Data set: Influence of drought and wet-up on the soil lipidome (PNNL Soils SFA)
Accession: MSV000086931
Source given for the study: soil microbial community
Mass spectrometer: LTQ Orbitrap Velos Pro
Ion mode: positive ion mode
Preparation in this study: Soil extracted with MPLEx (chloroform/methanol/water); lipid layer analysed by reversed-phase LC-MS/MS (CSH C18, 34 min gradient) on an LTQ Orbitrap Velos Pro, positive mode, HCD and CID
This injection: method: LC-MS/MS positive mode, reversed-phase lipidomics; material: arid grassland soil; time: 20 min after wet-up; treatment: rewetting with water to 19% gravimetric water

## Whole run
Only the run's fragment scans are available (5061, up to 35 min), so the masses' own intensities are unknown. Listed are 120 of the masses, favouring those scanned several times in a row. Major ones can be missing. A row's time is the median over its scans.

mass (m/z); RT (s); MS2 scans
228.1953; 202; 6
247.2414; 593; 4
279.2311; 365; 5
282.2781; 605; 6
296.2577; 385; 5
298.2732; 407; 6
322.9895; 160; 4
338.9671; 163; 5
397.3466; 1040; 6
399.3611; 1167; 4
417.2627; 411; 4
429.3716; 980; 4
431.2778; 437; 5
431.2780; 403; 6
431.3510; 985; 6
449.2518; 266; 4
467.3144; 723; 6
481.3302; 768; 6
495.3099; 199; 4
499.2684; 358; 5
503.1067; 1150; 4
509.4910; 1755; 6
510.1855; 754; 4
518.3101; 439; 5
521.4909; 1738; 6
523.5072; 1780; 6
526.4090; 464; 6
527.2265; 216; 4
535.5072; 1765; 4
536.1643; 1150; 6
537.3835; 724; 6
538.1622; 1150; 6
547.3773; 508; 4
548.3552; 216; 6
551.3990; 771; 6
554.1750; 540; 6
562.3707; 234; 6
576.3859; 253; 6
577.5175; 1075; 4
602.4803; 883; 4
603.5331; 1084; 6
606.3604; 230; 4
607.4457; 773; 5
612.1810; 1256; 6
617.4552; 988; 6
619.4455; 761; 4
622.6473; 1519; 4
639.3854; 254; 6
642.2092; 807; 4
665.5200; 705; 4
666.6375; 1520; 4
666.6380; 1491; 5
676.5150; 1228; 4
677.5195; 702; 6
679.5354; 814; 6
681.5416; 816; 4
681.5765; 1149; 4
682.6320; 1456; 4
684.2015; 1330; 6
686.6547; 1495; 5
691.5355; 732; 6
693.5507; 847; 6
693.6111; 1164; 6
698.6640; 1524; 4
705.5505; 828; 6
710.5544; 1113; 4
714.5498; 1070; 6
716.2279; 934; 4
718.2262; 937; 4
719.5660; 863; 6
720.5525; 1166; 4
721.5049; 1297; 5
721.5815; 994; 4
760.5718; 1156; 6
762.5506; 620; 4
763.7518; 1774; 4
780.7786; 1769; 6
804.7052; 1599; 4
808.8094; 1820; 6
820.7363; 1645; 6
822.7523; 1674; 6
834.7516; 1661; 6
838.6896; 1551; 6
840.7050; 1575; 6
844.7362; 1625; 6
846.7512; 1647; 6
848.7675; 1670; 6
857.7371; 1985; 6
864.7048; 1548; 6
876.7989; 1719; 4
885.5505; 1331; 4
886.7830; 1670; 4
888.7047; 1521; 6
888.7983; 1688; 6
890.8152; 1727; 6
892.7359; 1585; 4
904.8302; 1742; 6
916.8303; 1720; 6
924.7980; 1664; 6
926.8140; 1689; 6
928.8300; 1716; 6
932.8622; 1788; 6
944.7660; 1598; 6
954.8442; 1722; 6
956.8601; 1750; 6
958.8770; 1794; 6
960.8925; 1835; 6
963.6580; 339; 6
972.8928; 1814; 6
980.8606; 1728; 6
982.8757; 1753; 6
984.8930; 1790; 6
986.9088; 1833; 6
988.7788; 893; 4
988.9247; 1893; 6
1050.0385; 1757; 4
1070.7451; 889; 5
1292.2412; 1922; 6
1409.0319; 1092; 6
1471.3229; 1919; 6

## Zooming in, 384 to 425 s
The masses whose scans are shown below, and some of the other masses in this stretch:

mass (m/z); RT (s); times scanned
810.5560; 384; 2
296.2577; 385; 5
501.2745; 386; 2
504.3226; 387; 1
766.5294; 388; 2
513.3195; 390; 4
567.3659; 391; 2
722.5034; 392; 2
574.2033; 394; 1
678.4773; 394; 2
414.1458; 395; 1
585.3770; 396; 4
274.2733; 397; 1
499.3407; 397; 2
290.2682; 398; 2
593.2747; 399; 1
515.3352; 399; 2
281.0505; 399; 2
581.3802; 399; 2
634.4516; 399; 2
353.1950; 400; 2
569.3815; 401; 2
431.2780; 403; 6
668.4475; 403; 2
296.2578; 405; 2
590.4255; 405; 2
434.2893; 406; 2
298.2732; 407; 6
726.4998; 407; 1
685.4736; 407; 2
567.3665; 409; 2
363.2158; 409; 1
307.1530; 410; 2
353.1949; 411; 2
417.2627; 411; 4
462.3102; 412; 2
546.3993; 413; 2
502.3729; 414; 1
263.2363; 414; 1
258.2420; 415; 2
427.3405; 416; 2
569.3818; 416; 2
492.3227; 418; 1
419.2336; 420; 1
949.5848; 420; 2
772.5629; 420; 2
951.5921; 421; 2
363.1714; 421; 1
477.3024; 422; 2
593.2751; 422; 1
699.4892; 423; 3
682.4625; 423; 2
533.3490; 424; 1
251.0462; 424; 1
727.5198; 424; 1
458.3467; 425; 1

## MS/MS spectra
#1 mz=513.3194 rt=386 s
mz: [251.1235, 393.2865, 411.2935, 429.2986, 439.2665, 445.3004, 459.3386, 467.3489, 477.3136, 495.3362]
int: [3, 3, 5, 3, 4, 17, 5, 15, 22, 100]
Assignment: Composition C31H45O6+; not identified further. This scan alone may not settle the call. Much of the strong signal is not assigned to this ion.

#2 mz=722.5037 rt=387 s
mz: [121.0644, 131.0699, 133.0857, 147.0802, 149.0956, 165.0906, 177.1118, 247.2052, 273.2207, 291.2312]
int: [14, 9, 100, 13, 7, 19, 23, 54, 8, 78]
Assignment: Tentatively CCCCCCCCCc1ccc(OCCOCCOCCOCCOCCOCCOCCOCCOCCOCCOCCO)cc1 or a related isomer (C37H68O12, [M+NH4]+). Class: Phenol ethers.
Peaks: m/z 121.0644 C8H9O+; m/z 131.0699 C6H11O3+; m/z 133.0857 C6H13O3+; m/z 147.0802 C10H11O+; m/z 149.0956 C10H13O+; m/z 165.0906 C10H13O2+; m/z 177.1118 C8H17O4+; m/z 247.2052 C17H27O+; m/z 273.2207 C19H29O+; m/z 291.2312 C19H31O2+
Ranked candidates for C37H68O12 [M+NH4]+: CCCCCCCCCc1ccc(OCCOCCOCCOCCOCCOCCOCCOCCOCCOCCOCCO)cc1, p=0.39; CCCCCCC(C)(C)c1ccc(OCCOCCOCCOCCOCCOCCOCCOCCOCCOCCOCCO)cc1, p=0.05; CCC(C)CCC(CC)c1ccc(OCCOCCOCCOCCOCCOCCOCCOCCOCCOCCOCCO)cc1, p=0.05; CCCCCC(C)(CC)c1ccc(OCCOCCOCCOCCOCCOCCOCCOCCOCCOCCOCCO)cc1, p=0.04; something else, p=0.47

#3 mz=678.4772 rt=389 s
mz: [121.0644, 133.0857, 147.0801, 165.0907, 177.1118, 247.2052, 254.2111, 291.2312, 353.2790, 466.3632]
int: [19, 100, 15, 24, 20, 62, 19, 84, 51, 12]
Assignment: Tentatively CCCCCCCCCc1ccc(OCCOCCOCCOCCOCCOCCOCCOCCOCCOCCO)cc1 or a related isomer (C35H64O11, [M+NH4]+). Class: Phenol ethers.
Peaks: m/z 121.0644 C8H9O+; m/z 133.0857 C6H13O3+; m/z 147.0801 C10H11O+; m/z 165.0907 C10H13O2+; m/z 177.1118 C8H17O4+; m/z 247.2052 C17H27O+; m/z 254.2111 C15H28NO2+; m/z 291.2312 C19H31O2+; m/z 466.3632 C28H50O5+•
Ranked candidates for C35H64O11 [M+NH4]+: CCCCCCCCCc1ccc(OCCOCCOCCOCCOCCOCCOCCOCCOCCOCCO)cc1, p=0.34; CC(C)CC(C)CC(C)c1ccc(OCCOCCOCCOCCOCCOCCOCCOCCOCCOCCO)cc1, p=0.06; CCC(C)CCC(CC)c1ccc(OCCOCCOCCOCCOCCOCCOCCOCCOCCOCCO)cc1, p=0.06; CCCCCCC(C)(C)c1ccc(OCCOCCOCCOCCOCCOCCOCCOCCOCCOCCO)cc1, p=0.04; CC(C)CCCCCCc1ccc(OCCOCCOCCOCCOCCOCCOCCOCCOCCOCCO)cc1, p=0.03; something else, p=0.47

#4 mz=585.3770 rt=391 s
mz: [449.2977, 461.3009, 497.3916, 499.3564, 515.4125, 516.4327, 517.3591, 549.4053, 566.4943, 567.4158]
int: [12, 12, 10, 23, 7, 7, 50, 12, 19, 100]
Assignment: Composition C35H53O7+; not identified further. This scan alone may not settle the call. Much of the strong signal is not assigned to this ion.

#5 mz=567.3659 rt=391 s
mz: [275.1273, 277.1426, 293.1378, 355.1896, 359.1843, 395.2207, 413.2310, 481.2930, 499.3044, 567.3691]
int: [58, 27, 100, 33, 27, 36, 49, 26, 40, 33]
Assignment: Likely formula C35H50O6 ([M+H]+, ion C35H51O6+).
Peaks: m/z 275.1273 C16H19O4+; m/z 277.1426 C16H21O4+; m/z 293.1378 C16H21O5+; m/z 355.1896 C22H27O4+; m/z 359.1843 C21H27O5+; m/z 395.2207 C25H31O4+; m/z 413.2310 C25H33O5+; m/z 481.2930 C30H41O5+; m/z 499.3044 C30H43O6+; m/z 567.3691 C35H51O6+ precursor

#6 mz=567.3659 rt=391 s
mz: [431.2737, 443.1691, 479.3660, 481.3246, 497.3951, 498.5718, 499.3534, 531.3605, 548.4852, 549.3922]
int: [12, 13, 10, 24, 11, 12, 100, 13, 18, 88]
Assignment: Composition C35H51O6+; not identified further. This scan alone may not settle the call. Much of the strong signal is not assigned to this ion.

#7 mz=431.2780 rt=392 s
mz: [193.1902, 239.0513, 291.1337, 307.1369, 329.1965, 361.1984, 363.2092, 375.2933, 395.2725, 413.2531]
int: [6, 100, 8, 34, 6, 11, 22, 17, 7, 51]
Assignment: Best ion formula, uncertain: C26H39O5+. This scan alone may not settle the call. Much of the strong signal is not assigned to this ion.

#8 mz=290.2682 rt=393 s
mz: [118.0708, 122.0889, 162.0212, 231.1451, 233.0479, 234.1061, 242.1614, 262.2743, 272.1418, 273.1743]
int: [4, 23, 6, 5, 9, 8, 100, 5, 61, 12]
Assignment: Best ion formula, uncertain: C16H36NO3+. Much of the strong signal is not assigned to this ion.

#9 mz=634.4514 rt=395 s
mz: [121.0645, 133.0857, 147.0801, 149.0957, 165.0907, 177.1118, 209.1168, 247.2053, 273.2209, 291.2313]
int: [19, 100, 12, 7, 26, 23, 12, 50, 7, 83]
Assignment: Tentatively Nonoxynol-9, CCCCCCCCCc1ccc(OCCOCCOCCOCCOCCOCCOCCOCCOCCO)cc1 (C33H60O10, [M+NH4]+). Class: Phenol ethers.
Peaks: m/z 121.0645 C8H9O+; m/z 133.0857 C6H13O3+; m/z 147.0801 C10H11O+; m/z 149.0957 C10H13O+; m/z 165.0907 C10H13O2+; m/z 177.1118 C8H17O4+; m/z 209.1168 C12H17O3+; m/z 247.2053 C17H27O+; m/z 273.2209 C19H29O+; m/z 291.2313 C19H31O2+
Ranked candidates for C33H60O10 [M+NH4]+: Nonoxynol-9, CCCCCCCCCc1ccc(OCCOCCOCCOCCOCCOCCOCCOCCOCCO)cc1, p=0.52; CCC(C)CCC(CC)c1ccc(OCCOCCOCCOCCOCCOCCOCCOCCOCCO)cc1, p=0.07; CCC(C)CC(C)(CC)c1ccc(OCCOCCOCCOCCOCCOCCOCCOCCOCCO)cc1, p=0.06; CCCCCCC(C)(C)c1ccc(OCCOCCOCCOCCOCCOCCOCCOCCOCCO)cc1, p=0.05; something else, p=0.30

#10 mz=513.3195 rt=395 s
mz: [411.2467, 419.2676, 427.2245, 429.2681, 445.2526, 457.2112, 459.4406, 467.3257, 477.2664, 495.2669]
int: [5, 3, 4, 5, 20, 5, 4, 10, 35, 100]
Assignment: Composition C31H45O6+; not identified further. This scan alone may not settle the call. Much of the strong signal is not assigned to this ion.

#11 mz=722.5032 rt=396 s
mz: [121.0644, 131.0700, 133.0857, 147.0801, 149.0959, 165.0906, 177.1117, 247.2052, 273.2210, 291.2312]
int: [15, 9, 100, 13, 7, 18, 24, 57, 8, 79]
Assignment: Tentatively CCCCCCCCCc1ccc(OCCOCCOCCOCCOCCOCCOCCOCCOCCOCCOCCO)cc1 or a related isomer (C37H68O12, [M+NH4]+). Class: Phenol ethers.
Peaks: m/z 121.0644 C8H9O+; m/z 131.0700 C6H11O3+; m/z 133.0857 C6H13O3+; m/z 147.0801 C10H11O+; m/z 149.0959 C10H13O+; m/z 165.0906 C10H13O2+; m/z 177.1117 C8H17O4+; m/z 247.2052 C17H27O+; m/z 273.2210 C19H29O+; m/z 291.2312 C19H31O2+
Ranked candidates for C37H68O12 [M+NH4]+: CCCCCCCCCc1ccc(OCCOCCOCCOCCOCCOCCOCCOCCOCCOCCOCCO)cc1, p=0.39; CCCCCCC(C)(C)c1ccc(OCCOCCOCCOCCOCCOCCOCCOCCOCCOCCOCCO)cc1, p=0.05; CCC(C)CCC(CC)c1ccc(OCCOCCOCCOCCOCCOCCOCCOCCOCCOCCOCCO)cc1, p=0.05; CCCCCC(C)(CC)c1ccc(OCCOCCOCCOCCOCCOCCOCCOCCOCCOCCOCCO)cc1, p=0.04; something else, p=0.47

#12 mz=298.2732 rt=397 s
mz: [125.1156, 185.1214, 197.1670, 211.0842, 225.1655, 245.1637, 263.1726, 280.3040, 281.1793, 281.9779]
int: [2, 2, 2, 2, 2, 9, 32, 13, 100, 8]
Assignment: Best ion formula, uncertain: C18H36NO2+. This scan alone may not settle the call. Much of the strong signal is not assigned to this ion.

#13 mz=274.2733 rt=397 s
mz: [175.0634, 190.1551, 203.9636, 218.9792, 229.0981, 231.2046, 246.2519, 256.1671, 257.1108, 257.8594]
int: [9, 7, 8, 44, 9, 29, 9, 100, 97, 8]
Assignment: Best ion formula, uncertain: C16H36NO2+. Much of the strong signal is not assigned to this ion.

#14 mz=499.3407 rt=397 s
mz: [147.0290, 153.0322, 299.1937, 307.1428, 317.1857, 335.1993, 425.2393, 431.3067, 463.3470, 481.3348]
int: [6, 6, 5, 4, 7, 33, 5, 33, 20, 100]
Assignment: Best ion formula, uncertain: C31H47O5+.

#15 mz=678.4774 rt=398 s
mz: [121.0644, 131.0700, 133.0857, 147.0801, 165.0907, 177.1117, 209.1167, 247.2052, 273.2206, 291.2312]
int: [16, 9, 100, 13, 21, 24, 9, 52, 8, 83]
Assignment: Tentatively CCCCCCCCCc1ccc(OCCOCCOCCOCCOCCOCCOCCOCCOCCOCCO)cc1 or a related isomer (C35H64O11, [M+NH4]+). Class: Phenol ethers.
Peaks: m/z 121.0644 C8H9O+; m/z 131.0700 C6H11O3+; m/z 133.0857 C6H13O3+; m/z 147.0801 C10H11O+; m/z 165.0907 C10H13O2+; m/z 177.1117 C8H17O4+; m/z 209.1167 C12H17O3+; m/z 247.2052 C17H27O+; m/z 273.2206 C19H29O+; m/z 291.2312 C19H31O2+
Ranked candidates for C35H64O11 [M+NH4]+: CCCCCCCCCc1ccc(OCCOCCOCCOCCOCCOCCOCCOCCOCCOCCO)cc1, p=0.34; CC(C)CC(C)CC(C)c1ccc(OCCOCCOCCOCCOCCOCCOCCOCCOCCOCCO)cc1, p=0.06; CCC(C)CCC(CC)c1ccc(OCCOCCOCCOCCOCCOCCOCCOCCOCCOCCO)cc1, p=0.06; CCCCCCC(C)(C)c1ccc(OCCOCCOCCOCCOCCOCCOCCOCCOCCOCCO)cc1, p=0.04; CC(C)CCCCCCc1ccc(OCCOCCOCCOCCOCCOCCOCCOCCOCCOCCO)cc1, p=0.03; something else, p=0.47

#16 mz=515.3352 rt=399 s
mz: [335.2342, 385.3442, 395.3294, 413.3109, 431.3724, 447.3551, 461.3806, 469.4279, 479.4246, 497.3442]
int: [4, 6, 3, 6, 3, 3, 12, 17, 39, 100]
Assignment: Composition C31H47O6+; not identified further. This scan alone may not settle the call. Much of the strong signal is not assigned to this ion.

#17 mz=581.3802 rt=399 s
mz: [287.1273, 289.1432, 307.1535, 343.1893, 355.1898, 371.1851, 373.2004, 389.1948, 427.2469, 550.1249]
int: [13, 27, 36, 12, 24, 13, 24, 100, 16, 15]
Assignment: Ranked ion formulas (unconfirmed): C36H53O6+, score 0.17.

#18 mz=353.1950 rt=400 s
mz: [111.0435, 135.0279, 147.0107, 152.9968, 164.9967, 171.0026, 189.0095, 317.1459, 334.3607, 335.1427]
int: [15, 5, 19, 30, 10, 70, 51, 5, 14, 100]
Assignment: Composition C19H29O6+; not identified further. This scan alone may not settle the call. Much of the strong signal is not assigned to this ion.

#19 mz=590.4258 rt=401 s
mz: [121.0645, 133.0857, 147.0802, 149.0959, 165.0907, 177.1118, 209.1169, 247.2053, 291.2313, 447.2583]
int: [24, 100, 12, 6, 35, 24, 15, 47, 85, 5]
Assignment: Tentatively CCCCCCCCCc1ccc(OCCOCCOCCOCCOCCOCCOCCOCCO)cc1 or a related isomer (C31H56O9, [M+NH4]+).
Peaks: m/z 121.0645 C8H9O+; m/z 147.0802 C10H11O+; m/z 149.0959 C10H13O+; m/z 165.0907 C10H13O2+; m/z 209.1169 C12H17O3+; m/z 247.2053 C17H27O+; m/z 291.2313 C19H31O2+; m/z 447.2583 C22H39O9+
Ranked candidates for C31H56O9 [M+NH4]+: CCCCCCCCCc1ccc(OCCOCCOCCOCCOCCOCCOCCOCCO)cc1, p=0.32; CCCCCCC(C)(C)c1ccc(OCCOCCOCCOCCOCCOCCOCCOCCO)cc1, p=0.06; CCC(C)CCC(CC)c1ccc(OCCOCCOCCOCCOCCOCCOCCOCCO)cc1, p=0.04; CCCCC(CCCC)c1ccc(OCCOCCOCCOCCOCCOCCOCCOCCO)cc1, p=0.04; CCCCCC(C)(CC)c1ccc(OCCOCCOCCOCCOCCOCCOCCOCCO)cc1, p=0.03; something else, p=0.51

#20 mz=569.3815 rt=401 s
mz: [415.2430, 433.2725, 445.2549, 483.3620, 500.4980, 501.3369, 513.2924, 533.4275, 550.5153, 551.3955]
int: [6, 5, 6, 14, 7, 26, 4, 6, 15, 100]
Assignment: Composition C35H53O6+; not identified further. This scan alone may not settle the call. Much of the strong signal is not assigned to this ion.

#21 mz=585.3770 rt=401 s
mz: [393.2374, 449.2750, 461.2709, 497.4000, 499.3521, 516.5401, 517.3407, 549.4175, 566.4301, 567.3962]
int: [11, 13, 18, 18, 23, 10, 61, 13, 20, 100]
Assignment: Composition C35H53O7+; not identified further. This scan alone may not settle the call. Much of the strong signal is not assigned to this ion.

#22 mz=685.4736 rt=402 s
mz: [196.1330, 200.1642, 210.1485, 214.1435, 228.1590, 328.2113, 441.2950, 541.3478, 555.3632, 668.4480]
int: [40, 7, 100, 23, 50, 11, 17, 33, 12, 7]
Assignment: Likely formula C35H61N3O9 ([M+NH4]+, ion C35H65N4O9+). Class: Peptidomimetics.
Peaks: m/z 196.1330 C11H18NO2+; m/z 200.1642 C11H22NO2+; m/z 210.1485 C12H20NO2+; m/z 214.1435 C11H20NO3+; m/z 228.1590 C12H22NO3+; m/z 328.2113 C17H30NO5+; m/z 441.2950 C23H41N2O6+; m/z 541.3478 C28H49N2O8+; m/z 555.3632 C29H51N2O8+; m/z 668.4480 C35H62N3O9+
Ranked candidates for C35H61N3O9 [M+NH4]+: Enniatin A1, CCC(C)C1C(=O)OC(C(C)C)C(=O)N(C)C(C(C)CC)C(=O)OC(C(C)C)C(=O)N(C)C(C(C)C)C(=O)OC(C(C)C)C(=O)N1C, p=0.10; CCC(C)C1C(=O)OC(C(C)C)C(=O)N(C)C(CC(C)C)C(=O)OC(C(C)C)C(=O)N(C)C(C(C)C)C(=O)OC(C(C)C)C(=O)N1C, p=0.03; something else, p=0.87

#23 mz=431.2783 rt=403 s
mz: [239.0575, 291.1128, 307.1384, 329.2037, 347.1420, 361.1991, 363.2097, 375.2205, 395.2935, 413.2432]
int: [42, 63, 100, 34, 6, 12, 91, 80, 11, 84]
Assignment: Composition C26H39O5+; not identified further. This scan alone may not settle the call. Much of the strong signal is not assigned to this ion.

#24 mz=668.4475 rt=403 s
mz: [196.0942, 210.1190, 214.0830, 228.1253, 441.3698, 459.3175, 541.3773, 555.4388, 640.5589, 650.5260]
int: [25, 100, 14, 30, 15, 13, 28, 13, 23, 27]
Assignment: Appears at about the same time as scan 22, and the two masses fit one molecule, C35H61N3O9, as [M+NH4]+ there and [M+H]+ here. That would make the ion C35H62N3O9+.

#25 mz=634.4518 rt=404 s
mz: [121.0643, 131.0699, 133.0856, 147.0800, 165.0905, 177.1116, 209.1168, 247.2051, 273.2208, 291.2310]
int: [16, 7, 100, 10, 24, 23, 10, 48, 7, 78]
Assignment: Tentatively Nonoxynol-9, CCCCCCCCCc1ccc(OCCOCCOCCOCCOCCOCCOCCOCCOCCO)cc1 (C33H60O10, [M+NH4]+). Class: Phenol ethers.
Peaks: m/z 121.0643 C8H9O+; m/z 131.0699 C6H11O3+; m/z 133.0856 C6H13O3+; m/z 147.0800 C10H11O+; m/z 165.0905 C10H13O2+; m/z 177.1116 C8H17O4+; m/z 209.1168 C12H17O3+; m/z 247.2051 C17H27O+; m/z 273.2208 C19H29O+; m/z 291.2310 C19H31O2+
Ranked candidates for C33H60O10 [M+NH4]+: Nonoxynol-9, CCCCCCCCCc1ccc(OCCOCCOCCOCCOCCOCCOCCOCCOCCO)cc1, p=0.52; CCC(C)CCC(CC)c1ccc(OCCOCCOCCOCCOCCOCCOCCOCCOCCO)cc1, p=0.07; CCC(C)CC(C)(CC)c1ccc(OCCOCCOCCOCCOCCOCCOCCOCCOCCO)cc1, p=0.06; CCCCCCC(C)(C)c1ccc(OCCOCCOCCOCCOCCOCCOCCOCCOCCO)cc1, p=0.05; something else, p=0.30

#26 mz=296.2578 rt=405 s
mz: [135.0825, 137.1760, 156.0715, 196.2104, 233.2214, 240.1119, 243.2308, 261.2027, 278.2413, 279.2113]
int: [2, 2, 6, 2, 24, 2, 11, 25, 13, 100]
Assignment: Best ion formula, uncertain: C18H34NO2+. Much of the strong signal is not assigned to this ion.

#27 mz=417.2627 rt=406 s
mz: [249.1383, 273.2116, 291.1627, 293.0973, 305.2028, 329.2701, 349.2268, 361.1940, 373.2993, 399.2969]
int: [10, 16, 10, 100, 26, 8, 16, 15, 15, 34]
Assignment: Composition C25H37O5+; not identified further. This scan alone may not settle the call. Much of the strong signal is not assigned to this ion.

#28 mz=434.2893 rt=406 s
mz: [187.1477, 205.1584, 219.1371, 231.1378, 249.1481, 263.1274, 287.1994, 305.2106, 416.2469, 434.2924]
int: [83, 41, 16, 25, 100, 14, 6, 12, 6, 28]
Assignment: Best ion formula, uncertain: C25H40NO5+.
Peaks: m/z 187.1477 C14H19+; m/z 205.1584 C14H21O+; m/z 219.1371 C14H19O2+; m/z 231.1378 C15H19O2+; m/z 249.1481 C15H21O3+; m/z 263.1274 C15H19O4+; m/z 287.1994 C19H27O2+; m/z 305.2106 C19H29O3+; m/z 434.2924 C25H40NO5+ precursor

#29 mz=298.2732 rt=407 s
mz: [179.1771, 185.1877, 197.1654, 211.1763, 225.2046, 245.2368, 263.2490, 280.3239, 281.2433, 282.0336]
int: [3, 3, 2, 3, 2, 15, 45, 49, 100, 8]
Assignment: Best ion formula, uncertain: C18H36NO2+.

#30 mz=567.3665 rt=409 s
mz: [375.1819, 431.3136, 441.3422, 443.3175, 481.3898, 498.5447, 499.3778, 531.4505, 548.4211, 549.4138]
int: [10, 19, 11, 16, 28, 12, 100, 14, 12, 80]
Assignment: Composition C35H51O6+; not identified further. This scan alone may not settle the call. Much of the strong signal is not assigned to this ion.

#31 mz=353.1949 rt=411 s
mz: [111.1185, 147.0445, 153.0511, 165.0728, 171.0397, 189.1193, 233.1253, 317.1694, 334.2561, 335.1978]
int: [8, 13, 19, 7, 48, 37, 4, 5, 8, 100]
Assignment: Composition C19H29O6+; not identified further. This scan alone may not settle the call. Much of the strong signal is not assigned to this ion.

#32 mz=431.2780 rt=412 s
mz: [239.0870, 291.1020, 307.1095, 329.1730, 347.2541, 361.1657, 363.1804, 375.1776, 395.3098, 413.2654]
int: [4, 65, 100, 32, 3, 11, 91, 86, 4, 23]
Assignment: Composition C26H39O5+; not identified further. This scan alone may not settle the call. Much of the strong signal is not assigned to this ion.

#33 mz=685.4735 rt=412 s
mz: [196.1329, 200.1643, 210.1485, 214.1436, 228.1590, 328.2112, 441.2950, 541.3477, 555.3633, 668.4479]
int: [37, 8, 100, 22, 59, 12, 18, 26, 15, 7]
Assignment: Likely formula C35H61N3O9 ([M+NH4]+, ion C35H65N4O9+). Class: Peptidomimetics.
Peaks: m/z 196.1329 C11H18NO2+; m/z 200.1643 C11H22NO2+; m/z 210.1485 C12H20NO2+; m/z 214.1436 C11H20NO3+; m/z 228.1590 C12H22NO3+; m/z 328.2112 C17H30NO5+; m/z 441.2950 C23H41N2O6+; m/z 541.3477 C28H49N2O8+; m/z 555.3633 C29H51N2O8+; m/z 668.4479 C35H62N3O9+
Ranked candidates for C35H61N3O9 [M+NH4]+: Enniatin A1, CCC(C)C1C(=O)OC(C(C)C)C(=O)N(C)C(C(C)CC)C(=O)OC(C(C)C)C(=O)N(C)C(C(C)C)C(=O)OC(C(C)C)C(=O)N1C, p=0.10; CCC(C)C1C(=O)OC(C(C)C)C(=O)N(C)C(CC(C)C)C(=O)OC(C(C)C)C(=O)N(C)C(C(C)C)C(=O)OC(C(C)C)C(=O)N1C, p=0.03; something else, p=0.87

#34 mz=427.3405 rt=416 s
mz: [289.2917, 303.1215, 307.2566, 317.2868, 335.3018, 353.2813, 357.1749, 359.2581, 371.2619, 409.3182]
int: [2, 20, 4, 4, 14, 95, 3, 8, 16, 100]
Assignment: Best ion formula, uncertain: C25H47O5+. This scan alone may not settle the call. Much of the strong signal is not assigned to this ion.

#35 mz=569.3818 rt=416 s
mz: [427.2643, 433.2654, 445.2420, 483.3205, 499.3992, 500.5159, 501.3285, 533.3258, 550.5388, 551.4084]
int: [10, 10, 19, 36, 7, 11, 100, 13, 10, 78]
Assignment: Composition C35H53O6+; not identified further. This scan alone may not settle the call. Much of the strong signal is not assigned to this ion.

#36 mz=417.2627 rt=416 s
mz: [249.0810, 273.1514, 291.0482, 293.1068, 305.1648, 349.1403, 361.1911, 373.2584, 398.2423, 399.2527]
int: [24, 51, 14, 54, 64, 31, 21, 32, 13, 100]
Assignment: Best ion formula, uncertain: C25H37O5+. Much of the strong signal is not assigned to this ion.

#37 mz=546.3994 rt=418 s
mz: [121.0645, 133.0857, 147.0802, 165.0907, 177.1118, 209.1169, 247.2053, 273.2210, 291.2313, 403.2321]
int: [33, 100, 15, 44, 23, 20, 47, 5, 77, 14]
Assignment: Tentatively CCCCCCCCCc1ccc(OCCOCCOCCOCCOCCOCCOCCO)cc1 or a related isomer (C29H52O8, [M+NH4]+).
Peaks: m/z 121.0645 C8H9O+; m/z 147.0802 C10H11O+; m/z 165.0907 C10H13O2+; m/z 209.1169 C12H17O3+; m/z 247.2053 C17H27O+; m/z 273.2210 C19H29O+; m/z 291.2313 C19H31O2+; m/z 403.2321 C20H35O8+
Ranked candidates for C29H52O8 [M+NH4]+: CCCCCCCCCc1ccc(OCCOCCOCCOCCOCCOCCOCCO)cc1, p=0.21; CCCCCCC(C)(C)c1ccc(OCCOCCOCCOCCOCCOCCOCCO)cc1, p=0.17; something else, p=0.62

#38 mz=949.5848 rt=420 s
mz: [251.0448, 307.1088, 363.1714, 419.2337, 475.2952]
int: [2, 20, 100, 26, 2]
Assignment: Best ion formula, uncertain: C56H87O8P2+.
Peaks: m/z 307.1088 C16H20O4P+; m/z 363.1714 C20H28O4P+; m/z 419.2337 C24H36O4P+

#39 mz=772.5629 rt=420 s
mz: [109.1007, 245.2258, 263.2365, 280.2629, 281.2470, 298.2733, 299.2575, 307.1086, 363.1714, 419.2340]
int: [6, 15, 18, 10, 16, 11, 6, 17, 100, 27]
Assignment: Low-mass fragments fit 109.1007 C8H13+.

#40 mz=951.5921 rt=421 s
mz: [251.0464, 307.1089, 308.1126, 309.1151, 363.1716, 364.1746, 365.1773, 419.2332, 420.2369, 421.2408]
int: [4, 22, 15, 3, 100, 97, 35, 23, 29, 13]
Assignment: Best ion formula, uncertain: C56H87O8P2+. What was isolated is the M+2 isotope of that ion.

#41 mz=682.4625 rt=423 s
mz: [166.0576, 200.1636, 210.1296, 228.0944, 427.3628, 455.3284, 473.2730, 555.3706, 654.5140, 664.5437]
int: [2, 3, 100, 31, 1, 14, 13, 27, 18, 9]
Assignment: Composition C36H64N3O9+; not identified further. This scan alone may not settle the call.

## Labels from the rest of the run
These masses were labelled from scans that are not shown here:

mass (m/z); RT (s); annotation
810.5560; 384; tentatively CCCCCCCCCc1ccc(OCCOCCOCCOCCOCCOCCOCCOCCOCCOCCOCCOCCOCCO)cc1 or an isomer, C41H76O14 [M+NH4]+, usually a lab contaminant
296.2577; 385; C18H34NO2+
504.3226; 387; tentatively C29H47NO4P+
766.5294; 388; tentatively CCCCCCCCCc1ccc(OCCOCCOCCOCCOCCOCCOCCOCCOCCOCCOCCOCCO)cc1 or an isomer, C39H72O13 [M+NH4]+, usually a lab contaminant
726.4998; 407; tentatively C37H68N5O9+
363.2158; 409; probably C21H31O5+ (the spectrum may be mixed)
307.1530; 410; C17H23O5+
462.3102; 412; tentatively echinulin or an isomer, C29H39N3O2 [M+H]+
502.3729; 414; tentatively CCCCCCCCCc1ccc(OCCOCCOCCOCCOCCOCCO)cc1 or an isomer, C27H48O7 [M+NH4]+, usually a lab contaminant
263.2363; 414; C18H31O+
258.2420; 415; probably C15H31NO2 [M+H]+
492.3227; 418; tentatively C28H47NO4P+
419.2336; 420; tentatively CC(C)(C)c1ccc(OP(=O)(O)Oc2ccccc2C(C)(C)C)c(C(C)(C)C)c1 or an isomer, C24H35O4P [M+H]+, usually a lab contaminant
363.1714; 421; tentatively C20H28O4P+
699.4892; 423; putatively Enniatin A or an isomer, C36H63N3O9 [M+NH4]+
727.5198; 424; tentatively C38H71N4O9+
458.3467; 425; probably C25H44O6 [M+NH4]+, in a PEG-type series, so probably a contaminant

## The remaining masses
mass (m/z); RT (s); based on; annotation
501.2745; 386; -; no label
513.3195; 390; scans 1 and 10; probably C31H45O6+ (the spectrum may be mixed)
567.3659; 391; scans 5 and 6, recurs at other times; probably C35H50O6 [M+H]+ (perhaps background, or a peak's tail)
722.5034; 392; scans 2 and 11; tentatively CCCCCCCCCc1ccc(OCCOCCOCCOCCOCCOCCOCCOCCOCCOCCOCCO)cc1 or an isomer, C37H68O12 [M+NH4]+, usually a lab contaminant
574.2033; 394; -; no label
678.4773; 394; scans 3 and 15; tentatively CCCCCCCCCc1ccc(OCCOCCOCCOCCOCCOCCOCCOCCOCCOCCO)cc1 or an isomer, C35H64O11 [M+NH4]+, usually a lab contaminant
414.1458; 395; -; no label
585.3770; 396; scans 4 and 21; probably C35H53O7+ (the spectrum may be mixed)
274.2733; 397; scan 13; tentatively C16H36NO2+ (the spectrum may be mixed)
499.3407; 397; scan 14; tentatively C31H47O5+
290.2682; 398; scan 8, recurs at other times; tentatively C16H36NO3+ (the spectrum may be mixed) (perhaps background, or a peak's tail)
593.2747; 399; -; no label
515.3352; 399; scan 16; probably C31H47O6+ (the spectrum may be mixed)
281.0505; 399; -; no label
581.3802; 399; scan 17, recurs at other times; no label (perhaps background, or a peak's tail)
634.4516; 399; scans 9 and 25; tentatively Nonoxynol-9, C33H60O10 [M+NH4]+, usually a lab contaminant
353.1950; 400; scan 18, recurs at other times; probably C19H29O6+ (the spectrum may be mixed) (perhaps background, or a peak's tail)
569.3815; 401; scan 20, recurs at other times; probably C35H53O6+ (the spectrum may be mixed) (perhaps background, or a peak's tail)
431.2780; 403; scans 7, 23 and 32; tentatively C26H39O5+ (the spectrum may be mixed)
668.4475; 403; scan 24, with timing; probably [M+H]+ of the molecule that gives 685.4736 (C35H61N3O9)
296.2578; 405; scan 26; tentatively C18H34NO2+ (the spectrum may be mixed)
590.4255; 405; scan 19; tentatively CCCCCCCCCc1ccc(OCCOCCOCCOCCOCCOCCOCCOCCO)cc1 or an isomer, C31H56O9 [M+NH4]+, usually a lab contaminant
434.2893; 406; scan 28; tentatively C25H40NO5+
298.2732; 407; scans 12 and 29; tentatively C18H36NO2+ (the spectrum may be mixed)
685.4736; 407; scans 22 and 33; probably C35H61N3O9 [M+NH4]+
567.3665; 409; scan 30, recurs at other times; probably C35H51O6+ (the spectrum may be mixed) (perhaps background, or a peak's tail)
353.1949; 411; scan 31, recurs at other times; probably C19H29O6+ (the spectrum may be mixed) (perhaps background, or a peak's tail)
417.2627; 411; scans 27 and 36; probably C25H37O5+ (the spectrum may be mixed)
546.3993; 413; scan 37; tentatively CCCCCCCCCc1ccc(OCCOCCOCCOCCOCCOCCOCCO)cc1 or an isomer, C29H52O8 [M+NH4]+, usually a lab contaminant
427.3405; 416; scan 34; tentatively C25H47O5+ (the spectrum may be mixed)
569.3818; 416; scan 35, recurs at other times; probably C35H53O6+ (the spectrum may be mixed) (perhaps background, or a peak's tail)
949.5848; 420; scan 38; tentatively C56H87O8P2+
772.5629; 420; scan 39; no label
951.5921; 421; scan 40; perhaps an isotope peak of C56H87O8P2+
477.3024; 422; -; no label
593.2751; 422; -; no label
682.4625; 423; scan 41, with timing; probably [M+H]+ of the molecule that gives 699.4892 (putatively Enniatin A or an isomer)
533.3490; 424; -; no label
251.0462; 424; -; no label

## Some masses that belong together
- At 407 s, 2 masses probably come from one molecule, C35H61N3O9: 685.4736 [M+NH4]+ and 668.4475 [M+H]+.
- At 423 s, 2 masses probably come from one molecule, putatively Enniatin A or an isomer (C36H63N3O9): 699.4892 [M+NH4]+ and 682.4625 [M+H]+.